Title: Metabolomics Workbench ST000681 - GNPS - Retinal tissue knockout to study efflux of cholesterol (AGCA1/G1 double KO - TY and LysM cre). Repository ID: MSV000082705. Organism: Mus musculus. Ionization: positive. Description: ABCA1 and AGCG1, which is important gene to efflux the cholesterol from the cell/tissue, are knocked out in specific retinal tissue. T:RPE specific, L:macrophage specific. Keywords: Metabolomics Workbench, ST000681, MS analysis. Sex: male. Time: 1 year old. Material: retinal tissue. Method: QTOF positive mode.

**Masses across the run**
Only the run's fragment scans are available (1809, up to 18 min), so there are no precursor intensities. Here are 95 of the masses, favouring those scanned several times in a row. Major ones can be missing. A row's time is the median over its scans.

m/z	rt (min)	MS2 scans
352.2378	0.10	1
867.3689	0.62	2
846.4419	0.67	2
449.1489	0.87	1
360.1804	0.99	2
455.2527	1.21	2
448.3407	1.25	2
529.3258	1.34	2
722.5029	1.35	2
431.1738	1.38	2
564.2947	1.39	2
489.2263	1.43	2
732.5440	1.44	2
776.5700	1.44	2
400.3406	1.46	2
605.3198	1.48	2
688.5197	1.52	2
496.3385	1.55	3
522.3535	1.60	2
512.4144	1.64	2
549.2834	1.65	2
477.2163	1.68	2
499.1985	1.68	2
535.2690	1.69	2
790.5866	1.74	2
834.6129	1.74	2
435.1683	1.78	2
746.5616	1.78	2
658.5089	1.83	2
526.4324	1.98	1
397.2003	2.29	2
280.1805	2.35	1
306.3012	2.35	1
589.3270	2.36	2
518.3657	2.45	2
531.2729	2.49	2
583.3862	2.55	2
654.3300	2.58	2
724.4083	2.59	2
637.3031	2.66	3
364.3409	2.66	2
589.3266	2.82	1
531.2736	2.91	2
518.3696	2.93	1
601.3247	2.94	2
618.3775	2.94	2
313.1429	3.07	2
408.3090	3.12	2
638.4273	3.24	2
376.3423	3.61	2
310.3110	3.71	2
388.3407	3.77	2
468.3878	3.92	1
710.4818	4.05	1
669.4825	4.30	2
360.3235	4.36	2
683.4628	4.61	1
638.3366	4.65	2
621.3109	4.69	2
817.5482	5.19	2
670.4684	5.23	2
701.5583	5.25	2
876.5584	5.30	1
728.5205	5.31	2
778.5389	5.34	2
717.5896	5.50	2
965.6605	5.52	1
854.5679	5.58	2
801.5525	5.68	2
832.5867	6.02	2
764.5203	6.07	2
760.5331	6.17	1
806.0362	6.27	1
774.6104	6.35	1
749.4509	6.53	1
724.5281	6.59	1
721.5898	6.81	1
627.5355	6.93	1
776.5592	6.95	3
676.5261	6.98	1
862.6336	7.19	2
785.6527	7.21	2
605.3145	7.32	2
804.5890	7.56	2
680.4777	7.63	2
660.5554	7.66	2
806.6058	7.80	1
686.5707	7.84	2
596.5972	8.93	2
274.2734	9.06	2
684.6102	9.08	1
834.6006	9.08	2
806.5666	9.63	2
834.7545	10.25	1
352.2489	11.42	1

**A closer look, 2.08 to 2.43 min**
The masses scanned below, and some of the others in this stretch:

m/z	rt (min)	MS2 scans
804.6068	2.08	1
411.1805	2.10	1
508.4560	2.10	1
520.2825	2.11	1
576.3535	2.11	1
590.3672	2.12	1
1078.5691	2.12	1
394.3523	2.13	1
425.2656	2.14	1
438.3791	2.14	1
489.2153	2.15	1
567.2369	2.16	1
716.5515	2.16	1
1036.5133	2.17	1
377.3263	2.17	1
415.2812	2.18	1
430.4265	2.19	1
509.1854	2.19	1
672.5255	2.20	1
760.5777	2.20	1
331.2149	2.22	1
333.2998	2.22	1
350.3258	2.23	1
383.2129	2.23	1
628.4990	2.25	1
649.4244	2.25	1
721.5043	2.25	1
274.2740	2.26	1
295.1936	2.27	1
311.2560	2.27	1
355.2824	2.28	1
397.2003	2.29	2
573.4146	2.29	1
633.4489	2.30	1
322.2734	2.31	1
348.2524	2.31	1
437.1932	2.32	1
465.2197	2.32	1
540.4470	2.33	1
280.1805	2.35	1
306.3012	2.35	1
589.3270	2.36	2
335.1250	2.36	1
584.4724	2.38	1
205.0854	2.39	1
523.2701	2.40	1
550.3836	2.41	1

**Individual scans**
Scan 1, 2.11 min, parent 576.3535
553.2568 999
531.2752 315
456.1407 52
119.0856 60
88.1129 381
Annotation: Low-mass fragments fit 119.0856 C9H11+, 88.1129 C5H14N+.

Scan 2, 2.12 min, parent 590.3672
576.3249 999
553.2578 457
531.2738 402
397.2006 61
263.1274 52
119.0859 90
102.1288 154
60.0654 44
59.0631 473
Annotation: Low-mass fragments fit 119.0859 C9H11+, 102.1288 C6H16N+.

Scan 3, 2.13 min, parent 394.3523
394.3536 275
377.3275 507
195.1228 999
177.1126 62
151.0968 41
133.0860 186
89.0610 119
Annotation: Likely formula C21H44O5 ([M+NH4]+, ion C21H48NO5+). Likely class: Organooxygen compounds.
Fragment ions: 394.3536 C21H48NO5+ (precursor) | 377.3275 C21H45O5+ (NH3 lost) | 195.1228 C8H19O5+ (C13H29N lost) | 151.0968 C6H15O4+
Ranked candidates for C21H44O5 [M+NH4]+: 2-[2-[2-(2-tridecoxyethoxy)ethoxy]ethoxy]ethanol, CCCCCCCCCCCCCOCCOCCOCCOCCO, p=26% | 2-[2-[2-[2-(11-methyldodecoxy)ethoxy]ethoxy]ethoxy]ethanol, CC(C)CCCCCCCCCCOCCOCCOCCOCCO, p=3% | not listed, p=71%

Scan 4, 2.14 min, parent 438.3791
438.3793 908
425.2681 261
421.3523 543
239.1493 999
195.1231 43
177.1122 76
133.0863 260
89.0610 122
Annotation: Likely formula C23H48O6 ([M+NH4]+, ion C23H52NO6+). Likely class: Organooxygen compounds.
Fragment ions: 438.3793 C23H52NO6+ (precursor) | 421.3523 C23H49O6+ (NH3 lost) | 239.1493 C10H23O6+ (C13H29N lost) | 195.1231 C8H19O5+
Ranked candidates for C23H48O6 [M+NH4]+: 2-[2-[2-[2-(2-tridecoxyethoxy)ethoxy]ethoxy]ethoxy]ethanol, CCCCCCCCCCCCCOCCOCCOCCOCCOCCO, p=20% | CCCCCCCCCCCC(C)OCCOCCOCCOCCOCCO (in silico), p=8% | CC(C)CC(C)CCCC(C)CCOCCOCCOCCOCCOCCO, p=3% | not listed, p=69%

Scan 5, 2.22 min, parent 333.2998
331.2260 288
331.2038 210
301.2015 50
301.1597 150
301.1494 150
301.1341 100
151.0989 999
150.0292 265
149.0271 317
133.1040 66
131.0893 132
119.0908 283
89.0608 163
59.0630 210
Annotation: Tentative composition C19H41O4+. Some main peaks are unassigned, so the spectrum may be mixed.

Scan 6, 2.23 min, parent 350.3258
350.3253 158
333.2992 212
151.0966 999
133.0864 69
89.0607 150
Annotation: Tentatively 2-[2-(2-tridecoxyethoxy)ethoxy]ethanol, CCCCCCCCCCCCCOCCOCCOCCO or a related isomer (C19H40O4, [M+NH4]+). Likely class: Organooxygen compounds.
Fragment ions: 350.3253 C19H44NO4+ (precursor) | 333.2992 C19H41O4+ (NH3 lost) | 151.0966 C6H15O4+ (C13H29N lost)

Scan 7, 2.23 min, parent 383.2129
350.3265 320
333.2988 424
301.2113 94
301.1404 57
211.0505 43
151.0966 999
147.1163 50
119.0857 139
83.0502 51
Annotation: Low-mass fragments fit 147.1163 C11H15+, 119.0857 C9H11+, 83.0502 C5H7O+.

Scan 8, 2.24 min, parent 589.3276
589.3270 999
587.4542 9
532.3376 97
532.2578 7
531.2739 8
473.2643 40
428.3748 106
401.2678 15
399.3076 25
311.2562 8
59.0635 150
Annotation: Tentative composition C35H45N2O6+. Another ion of the same compound would help confirm this.

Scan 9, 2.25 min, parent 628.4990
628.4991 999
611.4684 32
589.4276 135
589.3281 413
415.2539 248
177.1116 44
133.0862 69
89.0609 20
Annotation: The ion is C32H70NO10+.

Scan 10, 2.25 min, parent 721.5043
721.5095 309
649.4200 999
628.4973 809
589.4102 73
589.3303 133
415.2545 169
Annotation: Tentative composition C36H74NaO12+. Another ion of the same compound would help confirm this. Some main peaks are unassigned, so the spectrum may be mixed.

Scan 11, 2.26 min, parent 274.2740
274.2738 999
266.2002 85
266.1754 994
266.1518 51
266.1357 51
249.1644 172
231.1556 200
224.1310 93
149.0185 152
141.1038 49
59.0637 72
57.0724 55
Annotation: Tentative composition C16H36NO2+. Some main peaks are unassigned, so the spectrum may be mixed.

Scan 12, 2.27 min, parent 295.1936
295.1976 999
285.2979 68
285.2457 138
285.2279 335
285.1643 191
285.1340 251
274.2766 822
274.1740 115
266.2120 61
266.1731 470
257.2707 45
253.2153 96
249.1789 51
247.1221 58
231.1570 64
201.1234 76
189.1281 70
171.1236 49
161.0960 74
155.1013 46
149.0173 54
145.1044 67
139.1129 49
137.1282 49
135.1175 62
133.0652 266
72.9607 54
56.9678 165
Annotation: Low-mass fragments fit 135.1175 C10H15+.

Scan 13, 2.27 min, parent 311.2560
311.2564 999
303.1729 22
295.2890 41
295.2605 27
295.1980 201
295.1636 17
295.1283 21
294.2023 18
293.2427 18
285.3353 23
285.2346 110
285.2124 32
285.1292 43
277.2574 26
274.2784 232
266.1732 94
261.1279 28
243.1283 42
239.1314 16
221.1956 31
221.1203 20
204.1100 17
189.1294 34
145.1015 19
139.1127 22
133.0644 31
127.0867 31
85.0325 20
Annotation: Tentative composition C17H36NaO3+. Another ion of the same compound would help confirm this.

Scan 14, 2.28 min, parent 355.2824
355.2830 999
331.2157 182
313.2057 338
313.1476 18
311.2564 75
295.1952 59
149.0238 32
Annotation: Appears at about the same time as scan 6, and the two masses fit one molecule, C19H40O4, as [M+NH4]+ there and [M+Na]+ here. The ion is then C19H40NaO4+.

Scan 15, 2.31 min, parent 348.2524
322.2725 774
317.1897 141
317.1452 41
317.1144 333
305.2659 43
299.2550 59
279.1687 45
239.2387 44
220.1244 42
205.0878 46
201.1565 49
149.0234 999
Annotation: Tentative composition C21H34NO3+. Some main peaks are unassigned, so the spectrum may be mixed.

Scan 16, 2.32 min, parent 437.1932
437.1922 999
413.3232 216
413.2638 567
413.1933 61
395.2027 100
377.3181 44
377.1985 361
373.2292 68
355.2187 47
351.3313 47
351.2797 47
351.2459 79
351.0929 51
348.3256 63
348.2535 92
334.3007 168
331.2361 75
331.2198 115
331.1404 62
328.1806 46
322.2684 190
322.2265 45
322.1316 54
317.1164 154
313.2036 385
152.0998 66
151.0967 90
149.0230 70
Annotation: Tentative composition C24H30NaO6+. Some main peaks are unassigned, so the spectrum may be mixed.

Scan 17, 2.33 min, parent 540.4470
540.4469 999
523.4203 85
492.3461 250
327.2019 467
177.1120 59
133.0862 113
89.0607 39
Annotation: Likely formula C28H58O8 ([M+NH4]+, ion C28H62NO8+).
Fragment ions: 540.4469 C28H62NO8+ (precursor) | 523.4203 C28H59O8+ (NH3 lost) | 327.2019 C14H31O8+
Ranked candidates for C28H58O8 [M+NH4]+: CCCCCCCCCCCCCCOCCOCCOCCOCCOCCOCCOCCO, p=26% | CCCCCCCCCCCCC(C)OCCOCCOCCOCCOCCOCCOCCO (in silico), p=6% | not listed, p=68%

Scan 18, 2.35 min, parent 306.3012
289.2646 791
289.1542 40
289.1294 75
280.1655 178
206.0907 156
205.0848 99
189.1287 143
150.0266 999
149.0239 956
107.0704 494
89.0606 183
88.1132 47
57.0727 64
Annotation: Tentative composition C17H40NO3+. A better scan would help confirm this. Some main peaks are unassigned, so the spectrum may be mixed.

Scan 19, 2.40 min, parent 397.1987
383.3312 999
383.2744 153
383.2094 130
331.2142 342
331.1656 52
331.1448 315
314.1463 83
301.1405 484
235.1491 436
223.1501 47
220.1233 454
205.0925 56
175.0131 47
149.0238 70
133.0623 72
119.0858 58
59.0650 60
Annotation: Tentative composition C22H30NaO5+. Some main peaks are unassigned, so the spectrum may be mixed.

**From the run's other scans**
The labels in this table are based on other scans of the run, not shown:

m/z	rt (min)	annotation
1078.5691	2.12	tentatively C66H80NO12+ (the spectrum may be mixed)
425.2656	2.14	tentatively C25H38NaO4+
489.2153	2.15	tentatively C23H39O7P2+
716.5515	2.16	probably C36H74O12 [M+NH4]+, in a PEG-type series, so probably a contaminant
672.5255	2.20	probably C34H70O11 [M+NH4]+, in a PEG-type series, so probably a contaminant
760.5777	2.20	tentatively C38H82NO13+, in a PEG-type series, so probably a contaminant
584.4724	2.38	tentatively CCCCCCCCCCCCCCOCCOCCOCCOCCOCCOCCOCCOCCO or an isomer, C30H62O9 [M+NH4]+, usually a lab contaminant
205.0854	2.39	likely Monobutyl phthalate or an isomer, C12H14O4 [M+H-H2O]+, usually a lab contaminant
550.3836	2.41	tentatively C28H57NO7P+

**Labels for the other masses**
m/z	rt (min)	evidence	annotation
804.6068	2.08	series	probably a PEG-type polymer or detergent, one of a series with steps of C2H4O
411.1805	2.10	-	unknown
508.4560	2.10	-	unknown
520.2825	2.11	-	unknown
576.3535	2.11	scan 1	unknown
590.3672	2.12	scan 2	unknown
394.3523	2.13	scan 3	probably C21H44O5 [M+NH4]+, in a PEG-type series, so probably a contaminant
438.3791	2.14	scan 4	probably C23H48O6 [M+NH4]+, in a PEG-type series, so probably a contaminant
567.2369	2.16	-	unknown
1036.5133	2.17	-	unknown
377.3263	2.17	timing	probably [M+H]+ of the molecule that gives 394.3523 (C21H44O5), in a PEG-type series, so probably a contaminant
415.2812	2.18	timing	probably [M+K]+ of the molecule that gives 394.3523 (C21H44O5), in a PEG-type series, so probably a contaminant
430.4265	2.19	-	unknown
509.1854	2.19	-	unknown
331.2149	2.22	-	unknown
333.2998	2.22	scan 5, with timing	probably [M+H]+ of the molecule that gives 350.3258 (tentatively 2-[2-(2-tridecoxyethoxy)ethoxy]ethanol or an isomer), usually a lab contaminant
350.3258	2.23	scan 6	tentatively 2-[2-(2-tridecoxyethoxy)ethoxy]ethanol or an isomer, C19H40O4 [M+NH4]+, usually a lab contaminant
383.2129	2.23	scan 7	unknown
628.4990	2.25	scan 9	probably C32H70NO10+, in a PEG-type series, so probably a contaminant
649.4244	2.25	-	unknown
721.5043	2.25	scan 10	tentatively C36H74NaO12+ (the spectrum may be mixed)
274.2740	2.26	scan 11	tentatively C16H36NO2+ (the spectrum may be mixed)
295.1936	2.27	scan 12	unknown
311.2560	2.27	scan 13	tentatively C17H36NaO3+
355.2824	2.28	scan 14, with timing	probably [M+Na]+ of the molecule that gives 350.3258 (tentatively 2-[2-(2-tridecoxyethoxy)ethoxy]ethanol or an isomer), usually a lab contaminant
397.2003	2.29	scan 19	tentatively C22H30NaO5+ (the spectrum may be mixed)
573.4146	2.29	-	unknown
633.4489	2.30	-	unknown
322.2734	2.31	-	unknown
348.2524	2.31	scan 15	tentatively C21H34NO3+ (the spectrum may be mixed)
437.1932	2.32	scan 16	tentatively C24H30NaO6+ (the spectrum may be mixed)
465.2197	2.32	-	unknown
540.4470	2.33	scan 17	probably C28H58O8 [M+NH4]+, in a PEG-type series, so probably a contaminant
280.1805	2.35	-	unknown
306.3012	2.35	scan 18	tentatively C17H40NO3+ (the spectrum may be mixed), in a PEG-type series, so probably a contaminant
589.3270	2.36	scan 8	tentatively C35H45N2O6+
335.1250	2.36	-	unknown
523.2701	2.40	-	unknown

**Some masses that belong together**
- At 2.13 min, 3 masses probably come from one molecule, C21H44O5, in a PEG-type series, so probably a contaminant: 394.3523 [M+NH4]+, 377.3263 [M+H]+ and 415.2812 [M+K]+.
- At 2.23 min, 3 masses probably come from one molecule, tentatively 2-[2-(2-tridecoxyethoxy)ethoxy]ethanol or an isomer (C19H40O4), usually a lab contaminant: 350.3258 [M+NH4]+, 333.2998 [M+H]+ and 355.2824 [M+Na]+.